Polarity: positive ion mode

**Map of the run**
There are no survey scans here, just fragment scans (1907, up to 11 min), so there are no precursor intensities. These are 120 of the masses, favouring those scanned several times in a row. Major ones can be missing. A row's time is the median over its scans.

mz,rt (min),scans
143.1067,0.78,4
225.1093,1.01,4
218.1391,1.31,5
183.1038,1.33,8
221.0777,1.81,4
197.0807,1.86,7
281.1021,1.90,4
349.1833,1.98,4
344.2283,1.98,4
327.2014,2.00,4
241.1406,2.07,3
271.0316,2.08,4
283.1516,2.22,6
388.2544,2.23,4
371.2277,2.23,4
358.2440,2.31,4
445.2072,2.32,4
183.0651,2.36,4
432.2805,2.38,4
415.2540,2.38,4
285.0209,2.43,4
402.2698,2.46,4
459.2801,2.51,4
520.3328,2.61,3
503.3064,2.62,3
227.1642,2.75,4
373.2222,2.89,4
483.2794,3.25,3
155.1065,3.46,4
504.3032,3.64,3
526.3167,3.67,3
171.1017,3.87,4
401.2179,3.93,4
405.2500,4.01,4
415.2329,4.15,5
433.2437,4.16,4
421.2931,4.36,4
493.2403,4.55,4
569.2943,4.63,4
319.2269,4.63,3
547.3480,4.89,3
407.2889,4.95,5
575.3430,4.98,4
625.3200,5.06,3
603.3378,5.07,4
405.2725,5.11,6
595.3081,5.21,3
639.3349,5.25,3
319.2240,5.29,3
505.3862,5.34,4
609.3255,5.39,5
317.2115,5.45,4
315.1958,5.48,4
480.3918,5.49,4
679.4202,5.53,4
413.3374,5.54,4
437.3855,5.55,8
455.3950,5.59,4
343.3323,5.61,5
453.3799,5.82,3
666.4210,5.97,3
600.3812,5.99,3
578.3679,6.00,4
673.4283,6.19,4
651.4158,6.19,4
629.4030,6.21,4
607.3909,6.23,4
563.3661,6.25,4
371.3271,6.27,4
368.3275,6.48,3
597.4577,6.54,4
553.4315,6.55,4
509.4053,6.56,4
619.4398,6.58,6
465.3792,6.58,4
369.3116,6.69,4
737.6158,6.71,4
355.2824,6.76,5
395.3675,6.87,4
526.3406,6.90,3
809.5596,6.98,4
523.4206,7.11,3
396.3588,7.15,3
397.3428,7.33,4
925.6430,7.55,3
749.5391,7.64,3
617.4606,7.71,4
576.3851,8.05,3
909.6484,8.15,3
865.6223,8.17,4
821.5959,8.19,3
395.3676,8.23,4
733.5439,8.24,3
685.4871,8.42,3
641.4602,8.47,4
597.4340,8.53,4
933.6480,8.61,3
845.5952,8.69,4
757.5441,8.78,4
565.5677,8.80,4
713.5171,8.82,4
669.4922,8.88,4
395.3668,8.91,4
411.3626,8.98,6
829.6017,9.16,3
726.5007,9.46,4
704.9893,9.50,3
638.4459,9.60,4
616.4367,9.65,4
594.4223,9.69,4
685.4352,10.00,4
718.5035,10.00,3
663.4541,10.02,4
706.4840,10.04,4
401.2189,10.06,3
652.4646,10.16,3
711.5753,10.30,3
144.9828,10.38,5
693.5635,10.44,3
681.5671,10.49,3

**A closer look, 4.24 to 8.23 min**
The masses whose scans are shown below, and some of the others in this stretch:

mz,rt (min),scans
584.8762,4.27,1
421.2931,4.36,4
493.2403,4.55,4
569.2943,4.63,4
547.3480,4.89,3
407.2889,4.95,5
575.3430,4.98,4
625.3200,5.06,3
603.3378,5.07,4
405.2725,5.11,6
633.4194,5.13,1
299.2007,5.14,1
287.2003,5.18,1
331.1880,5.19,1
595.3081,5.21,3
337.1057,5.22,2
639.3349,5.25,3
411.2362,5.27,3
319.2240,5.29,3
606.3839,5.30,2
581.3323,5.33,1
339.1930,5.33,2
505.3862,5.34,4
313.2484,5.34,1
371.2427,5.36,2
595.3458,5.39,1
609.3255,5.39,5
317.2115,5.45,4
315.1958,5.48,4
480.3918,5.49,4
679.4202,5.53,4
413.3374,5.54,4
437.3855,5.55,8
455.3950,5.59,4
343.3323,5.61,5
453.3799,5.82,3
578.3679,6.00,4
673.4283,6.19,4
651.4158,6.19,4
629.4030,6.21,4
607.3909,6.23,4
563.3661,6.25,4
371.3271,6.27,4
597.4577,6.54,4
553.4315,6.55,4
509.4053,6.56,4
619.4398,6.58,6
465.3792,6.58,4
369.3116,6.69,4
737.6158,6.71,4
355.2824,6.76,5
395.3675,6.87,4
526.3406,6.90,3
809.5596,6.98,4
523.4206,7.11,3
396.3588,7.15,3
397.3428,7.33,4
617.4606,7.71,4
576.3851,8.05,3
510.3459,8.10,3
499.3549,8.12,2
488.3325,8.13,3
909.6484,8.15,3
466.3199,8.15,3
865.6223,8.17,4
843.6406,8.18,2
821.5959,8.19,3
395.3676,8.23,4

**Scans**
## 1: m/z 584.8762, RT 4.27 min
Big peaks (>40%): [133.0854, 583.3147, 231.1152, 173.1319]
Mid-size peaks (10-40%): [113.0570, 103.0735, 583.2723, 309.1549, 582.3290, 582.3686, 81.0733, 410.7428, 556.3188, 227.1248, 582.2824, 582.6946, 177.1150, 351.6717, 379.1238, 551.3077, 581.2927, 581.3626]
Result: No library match. No formula scored well. Low-mass fragments fit 173.1319 C13H17+.

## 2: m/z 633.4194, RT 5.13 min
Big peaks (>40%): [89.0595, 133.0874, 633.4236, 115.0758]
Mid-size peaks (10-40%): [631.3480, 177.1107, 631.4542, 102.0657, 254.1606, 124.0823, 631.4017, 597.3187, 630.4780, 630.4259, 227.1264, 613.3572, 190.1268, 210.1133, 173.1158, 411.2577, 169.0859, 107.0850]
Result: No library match. No formula scored well. Low-mass fragments fit 115.0758 C6H11O2+, 107.0850 C8H11+, 102.0657 C3H8N3O+, 89.0595 C4H9O2+. Possible markers: 89.0595 (polyethylene glycol unit).

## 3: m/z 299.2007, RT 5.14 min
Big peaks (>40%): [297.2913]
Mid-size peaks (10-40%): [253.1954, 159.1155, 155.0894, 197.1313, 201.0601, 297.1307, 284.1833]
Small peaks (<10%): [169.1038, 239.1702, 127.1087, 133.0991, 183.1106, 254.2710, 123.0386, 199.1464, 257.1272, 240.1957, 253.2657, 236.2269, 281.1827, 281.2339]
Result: Ion formula probably C20H27O2+. Much of the strong signal is not assigned to this ion.

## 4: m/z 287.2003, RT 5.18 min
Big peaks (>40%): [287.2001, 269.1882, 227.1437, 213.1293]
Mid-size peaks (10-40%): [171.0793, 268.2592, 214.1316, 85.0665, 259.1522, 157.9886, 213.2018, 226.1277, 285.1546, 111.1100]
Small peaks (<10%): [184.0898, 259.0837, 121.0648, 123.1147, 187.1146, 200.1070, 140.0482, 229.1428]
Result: Ion formula probably C19H27O2+.

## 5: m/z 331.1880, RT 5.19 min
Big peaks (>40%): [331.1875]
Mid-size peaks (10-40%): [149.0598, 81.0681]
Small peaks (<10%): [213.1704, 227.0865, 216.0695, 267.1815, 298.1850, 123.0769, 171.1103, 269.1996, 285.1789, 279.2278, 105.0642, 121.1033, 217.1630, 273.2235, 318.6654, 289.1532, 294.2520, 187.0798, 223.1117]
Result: Ion formula probably C18H28NaO4+.

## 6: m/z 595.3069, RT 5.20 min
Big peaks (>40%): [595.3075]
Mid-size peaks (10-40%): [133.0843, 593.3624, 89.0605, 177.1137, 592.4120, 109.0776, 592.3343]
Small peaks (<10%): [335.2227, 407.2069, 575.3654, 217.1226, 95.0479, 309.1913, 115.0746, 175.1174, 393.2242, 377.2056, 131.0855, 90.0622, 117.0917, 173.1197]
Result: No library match. No formula scored well. Low-mass fragments fit 131.0855 C10H11+.

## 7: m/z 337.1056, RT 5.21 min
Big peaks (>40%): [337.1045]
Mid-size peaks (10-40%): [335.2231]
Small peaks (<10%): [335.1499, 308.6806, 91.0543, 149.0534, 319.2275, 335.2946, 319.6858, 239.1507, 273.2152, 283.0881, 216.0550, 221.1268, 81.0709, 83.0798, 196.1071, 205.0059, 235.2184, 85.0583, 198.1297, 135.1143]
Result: Ion formula probably C18H18NaO5+. A better scan would help confirm this.

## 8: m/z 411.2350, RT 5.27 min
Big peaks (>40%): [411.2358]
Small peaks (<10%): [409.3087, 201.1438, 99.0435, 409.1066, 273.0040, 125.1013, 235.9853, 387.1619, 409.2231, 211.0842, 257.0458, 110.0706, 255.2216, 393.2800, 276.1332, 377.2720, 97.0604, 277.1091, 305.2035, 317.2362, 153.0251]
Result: Ion formula C20H36NaO7+; adduct and structure open. This ion alone may not settle the call.

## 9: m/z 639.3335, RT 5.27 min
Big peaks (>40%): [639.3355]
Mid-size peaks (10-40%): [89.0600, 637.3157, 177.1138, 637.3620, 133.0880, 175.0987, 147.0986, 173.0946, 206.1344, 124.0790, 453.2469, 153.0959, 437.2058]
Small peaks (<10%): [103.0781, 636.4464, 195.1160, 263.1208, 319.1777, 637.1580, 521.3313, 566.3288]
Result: Ion formula probably C31H52NaO12+. A better scan would help confirm this.

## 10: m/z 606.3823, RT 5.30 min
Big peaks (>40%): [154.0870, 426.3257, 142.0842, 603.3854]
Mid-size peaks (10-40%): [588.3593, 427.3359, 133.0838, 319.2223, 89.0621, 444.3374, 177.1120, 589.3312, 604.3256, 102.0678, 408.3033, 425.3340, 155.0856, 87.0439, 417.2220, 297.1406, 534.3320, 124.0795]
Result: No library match. No formula scored well. Low-mass fragments fit 155.0856 C12H11+, 87.0439 C4H7O2+.

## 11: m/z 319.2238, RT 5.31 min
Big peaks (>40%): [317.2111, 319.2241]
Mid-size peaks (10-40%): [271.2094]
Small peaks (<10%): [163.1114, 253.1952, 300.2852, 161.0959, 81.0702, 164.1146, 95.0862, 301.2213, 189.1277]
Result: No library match. No formula scored well. Low-mass fragments fit 81.0702 C6H9+.

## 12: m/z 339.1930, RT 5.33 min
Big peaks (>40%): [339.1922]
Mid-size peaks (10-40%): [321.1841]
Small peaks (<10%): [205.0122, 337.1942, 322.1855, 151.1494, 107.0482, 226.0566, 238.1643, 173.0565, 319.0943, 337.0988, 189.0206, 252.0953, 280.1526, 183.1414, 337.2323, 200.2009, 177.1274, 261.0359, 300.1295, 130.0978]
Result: Ion formula probably C20H28NaO3+.

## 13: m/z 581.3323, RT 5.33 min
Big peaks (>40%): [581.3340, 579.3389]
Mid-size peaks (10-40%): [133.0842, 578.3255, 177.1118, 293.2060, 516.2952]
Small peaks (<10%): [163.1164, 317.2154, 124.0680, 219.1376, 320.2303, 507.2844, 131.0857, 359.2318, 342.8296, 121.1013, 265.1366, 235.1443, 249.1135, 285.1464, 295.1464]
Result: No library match. No formula scored well. Low-mass fragments fit 131.0857 C10H11+, 121.1013 C9H13+.

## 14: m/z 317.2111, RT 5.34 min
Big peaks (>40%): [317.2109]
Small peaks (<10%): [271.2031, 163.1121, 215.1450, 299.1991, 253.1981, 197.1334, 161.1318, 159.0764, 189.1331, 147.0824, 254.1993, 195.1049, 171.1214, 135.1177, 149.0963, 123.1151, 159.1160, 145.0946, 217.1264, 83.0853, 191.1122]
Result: Ion C20H29O3+, likely [M+H]+ of C20H28O3; structure open.

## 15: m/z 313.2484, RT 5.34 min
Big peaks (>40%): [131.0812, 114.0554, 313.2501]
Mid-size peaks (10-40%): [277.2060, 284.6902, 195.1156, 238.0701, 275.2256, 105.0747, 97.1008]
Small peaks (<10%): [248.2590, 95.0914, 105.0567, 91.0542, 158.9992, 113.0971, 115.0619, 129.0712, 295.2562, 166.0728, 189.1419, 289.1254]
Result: Ion formula probably C17H33N2O3+. Confidence 0.59.
Peaks:
- m/z 313.2501 C17H33N2O3+ precursor
- m/z 131.0812 C5H11N2O2+
- m/z 114.0554 C5H8NO2+
- m/z 97.1008 C7H13+
- m/z 91.0542 C7H7+

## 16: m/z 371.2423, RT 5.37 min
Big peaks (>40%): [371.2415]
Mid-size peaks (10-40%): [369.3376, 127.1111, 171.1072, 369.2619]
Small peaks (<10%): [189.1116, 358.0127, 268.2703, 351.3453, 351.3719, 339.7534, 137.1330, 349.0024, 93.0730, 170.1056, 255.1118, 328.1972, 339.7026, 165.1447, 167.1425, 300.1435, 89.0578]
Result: Ion formula probably C20H35O6+. A better scan would help confirm this.

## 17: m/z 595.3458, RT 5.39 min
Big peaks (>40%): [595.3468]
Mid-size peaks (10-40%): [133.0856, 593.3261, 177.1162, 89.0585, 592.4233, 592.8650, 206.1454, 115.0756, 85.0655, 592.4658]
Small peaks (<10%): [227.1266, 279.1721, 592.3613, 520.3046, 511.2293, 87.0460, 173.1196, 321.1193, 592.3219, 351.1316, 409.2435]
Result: Ion formula probably C30H52NaO10+.

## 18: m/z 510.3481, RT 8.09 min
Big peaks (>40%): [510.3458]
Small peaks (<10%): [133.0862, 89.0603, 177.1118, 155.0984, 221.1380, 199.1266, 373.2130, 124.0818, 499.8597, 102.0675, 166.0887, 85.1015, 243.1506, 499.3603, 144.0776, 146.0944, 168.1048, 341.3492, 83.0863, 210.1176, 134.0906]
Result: Ion formula probably C25H54NO5P2+. A better scan would help confirm this.

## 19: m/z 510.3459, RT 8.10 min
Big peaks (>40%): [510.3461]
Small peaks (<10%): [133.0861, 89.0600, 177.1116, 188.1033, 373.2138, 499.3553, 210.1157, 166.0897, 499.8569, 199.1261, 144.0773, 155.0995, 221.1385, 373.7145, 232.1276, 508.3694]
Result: Ion formula probably C25H54NO5P2+. A better scan would help confirm this.

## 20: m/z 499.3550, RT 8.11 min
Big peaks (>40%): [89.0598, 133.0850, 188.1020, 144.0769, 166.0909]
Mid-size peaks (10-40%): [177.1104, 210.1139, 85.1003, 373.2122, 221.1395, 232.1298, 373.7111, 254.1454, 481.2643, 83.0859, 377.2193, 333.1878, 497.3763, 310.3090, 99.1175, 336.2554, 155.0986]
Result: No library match. No formula scored well. Low-mass fragments fit 144.0769 C5H10N3O2+, 89.0598 C4H9O2+, 83.0859 C6H11+. Possible markers: 89.0598 (polyethylene glycol unit).

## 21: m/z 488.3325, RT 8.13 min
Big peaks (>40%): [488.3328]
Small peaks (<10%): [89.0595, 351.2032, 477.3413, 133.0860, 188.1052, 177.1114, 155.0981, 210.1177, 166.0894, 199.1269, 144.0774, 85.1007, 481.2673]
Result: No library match. No formula scored well. Low-mass fragments fit 89.0595 C4H9O2+, 85.1007 C6H13+. Possible markers: 89.0595 (polyethylene glycol unit).

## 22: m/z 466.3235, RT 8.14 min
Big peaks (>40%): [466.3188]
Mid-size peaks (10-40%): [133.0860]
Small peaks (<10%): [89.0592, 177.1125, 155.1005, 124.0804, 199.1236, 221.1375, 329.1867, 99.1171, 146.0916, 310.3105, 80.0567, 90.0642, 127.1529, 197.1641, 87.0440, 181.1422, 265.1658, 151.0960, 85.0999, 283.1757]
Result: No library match. No formula scored well. Low-mass fragments fit 99.1171 C7H15+, 89.0592 C4H9O2+, 87.0440 C4H7O2+. Possible markers: 89.0592 (polyethylene glycol unit).

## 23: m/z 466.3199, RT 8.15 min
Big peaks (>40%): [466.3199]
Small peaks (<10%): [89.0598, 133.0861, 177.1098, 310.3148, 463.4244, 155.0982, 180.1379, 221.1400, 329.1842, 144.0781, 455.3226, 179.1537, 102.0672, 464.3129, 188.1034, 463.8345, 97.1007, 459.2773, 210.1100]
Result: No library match. No formula scored well. Low-mass fragments fit 97.1007 C7H13+, 89.0598 C4H9O2+. Possible markers: 89.0598 (polyethylene glycol unit).

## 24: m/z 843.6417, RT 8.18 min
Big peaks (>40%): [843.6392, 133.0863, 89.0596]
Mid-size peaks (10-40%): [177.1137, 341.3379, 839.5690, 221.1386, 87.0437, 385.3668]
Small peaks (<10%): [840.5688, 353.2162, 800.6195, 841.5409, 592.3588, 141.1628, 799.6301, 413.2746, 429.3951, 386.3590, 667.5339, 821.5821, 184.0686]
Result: Ion C44H91O14+, likely [M+H]+ of C44H90O14; structure open. Confidence 0.72.
Peaks:
- m/z 843.6392 C44H91O14+ precursor
- m/z 667.5339 C36H75O10+
- m/z 429.3951 C26H53O4+
- m/z 413.2746 C19H41O9+
- m/z 385.3668 C24H49O3+
- m/z 353.2162 C16H33O8+
- m/z 221.1386 C10H21O5+
- m/z 141.1628 C10H21+
- m/z 89.0596 C4H9O2+
- m/z 87.0437 C4H7O2+
Candidates for C44H90O14 [M+H]+, with the chance of each:
- 0.23 CCCCCCCCCCCCCCCCCCOCCOCCOCCOCCOCCOCCOCCOCCOCCOCCOCCOCCOCCO
- 0.77 something else

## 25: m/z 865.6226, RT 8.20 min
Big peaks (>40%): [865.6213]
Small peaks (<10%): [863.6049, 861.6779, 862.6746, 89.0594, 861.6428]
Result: Elutes with scan 24, and together they fit one molecule, C44H90O14, as [M+H]+ there and [M+Na]+ here. The ion is then C44H90NaO14+.

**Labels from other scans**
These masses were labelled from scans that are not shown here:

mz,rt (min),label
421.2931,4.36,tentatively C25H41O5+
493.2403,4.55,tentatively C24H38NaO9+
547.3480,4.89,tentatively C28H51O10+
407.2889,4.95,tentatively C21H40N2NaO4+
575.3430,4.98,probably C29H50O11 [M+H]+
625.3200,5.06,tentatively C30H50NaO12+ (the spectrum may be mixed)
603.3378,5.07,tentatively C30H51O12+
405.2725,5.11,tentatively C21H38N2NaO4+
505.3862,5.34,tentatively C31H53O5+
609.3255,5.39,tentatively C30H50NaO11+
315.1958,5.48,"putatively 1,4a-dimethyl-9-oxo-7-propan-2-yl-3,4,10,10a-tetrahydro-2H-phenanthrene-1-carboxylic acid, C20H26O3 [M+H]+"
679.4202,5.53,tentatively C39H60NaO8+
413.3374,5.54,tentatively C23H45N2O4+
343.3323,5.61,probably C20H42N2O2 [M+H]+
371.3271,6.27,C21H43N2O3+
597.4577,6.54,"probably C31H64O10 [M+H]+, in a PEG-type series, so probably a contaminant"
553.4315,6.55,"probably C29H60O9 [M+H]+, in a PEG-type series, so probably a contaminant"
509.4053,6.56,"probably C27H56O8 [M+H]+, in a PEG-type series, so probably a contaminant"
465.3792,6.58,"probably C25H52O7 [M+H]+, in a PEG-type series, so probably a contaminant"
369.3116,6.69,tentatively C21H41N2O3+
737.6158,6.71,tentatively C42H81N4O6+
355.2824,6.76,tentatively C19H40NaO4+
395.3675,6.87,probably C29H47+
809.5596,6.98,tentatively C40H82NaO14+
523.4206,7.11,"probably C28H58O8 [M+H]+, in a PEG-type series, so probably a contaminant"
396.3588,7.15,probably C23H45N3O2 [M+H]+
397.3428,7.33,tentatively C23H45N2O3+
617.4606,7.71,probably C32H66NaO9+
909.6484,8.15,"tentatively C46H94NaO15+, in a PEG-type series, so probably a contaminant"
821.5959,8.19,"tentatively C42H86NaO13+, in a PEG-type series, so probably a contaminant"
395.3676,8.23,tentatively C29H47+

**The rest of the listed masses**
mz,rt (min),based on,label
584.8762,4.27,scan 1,unknown
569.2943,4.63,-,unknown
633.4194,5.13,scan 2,unknown
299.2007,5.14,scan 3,tentatively C20H27O2+ (the spectrum may be mixed)
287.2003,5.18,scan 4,tentatively C19H27O2+
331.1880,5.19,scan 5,tentatively C18H28NaO4+
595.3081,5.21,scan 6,unknown
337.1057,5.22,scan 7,tentatively C18H18NaO5+
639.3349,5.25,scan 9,tentatively C31H52NaO12+
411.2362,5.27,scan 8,probably C20H36NaO7+
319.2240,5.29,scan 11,unknown
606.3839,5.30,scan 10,unknown
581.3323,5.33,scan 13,unknown
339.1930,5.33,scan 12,tentatively C20H28NaO3+
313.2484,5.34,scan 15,tentatively C17H33N2O3+
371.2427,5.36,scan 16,tentatively C20H35O6+
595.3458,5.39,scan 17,tentatively C30H52NaO10+
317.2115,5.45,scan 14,probably C20H28O3 [M+H]+
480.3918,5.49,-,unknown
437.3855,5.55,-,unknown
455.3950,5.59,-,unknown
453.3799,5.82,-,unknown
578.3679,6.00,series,"probably an ethoxylated polymer, in a series with steps of C2H4O"
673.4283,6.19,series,"probably an ethoxylated polymer, in a series with steps of C2H4O"
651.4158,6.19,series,"probably an ethoxylated polymer, in a series with steps of C2H4O"
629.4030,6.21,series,"probably an ethoxylated polymer, in a series with steps of C2H4O"
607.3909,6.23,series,"probably an ethoxylated polymer, in a series with steps of C2H4O"
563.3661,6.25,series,"probably an ethoxylated polymer, in a series with steps of C2H4O"
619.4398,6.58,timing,"probably [M+Na]+ of the molecule that gives 597.4577 (C31H64O10), in a PEG-type series, so probably a contaminant"
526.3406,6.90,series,"probably an ethoxylated polymer, in a series with steps of C2H4O"
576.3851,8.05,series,"probably an ethoxylated polymer, in a series with steps of C2H4O"
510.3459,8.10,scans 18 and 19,"tentatively C25H54NO5P2+, in a PEG-type series, so probably a contaminant"
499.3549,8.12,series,"probably an ethoxylated polymer, in a series with steps of C2H4O"
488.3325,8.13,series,"probably an ethoxylated polymer, in a series with steps of C2H4O"
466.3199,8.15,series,"probably an ethoxylated polymer, in a series with steps of C2H4O"
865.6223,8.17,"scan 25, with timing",probably [M+Na]+ of the molecule that gives 843.6406 (C44H90O14)
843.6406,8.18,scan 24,probably C44H90O14 [M+H]+

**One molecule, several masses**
- At 6.54 min, 2 masses probably come from one molecule, C31H64O10, in a PEG-type series, so probably a contaminant: 597.4577 [M+H]+ and 619.4398 [M+Na]+.
- At 8.18 min, 2 masses probably come from one molecule, C44H90O14: 843.6406 [M+H]+ and 865.6223 [M+Na]+.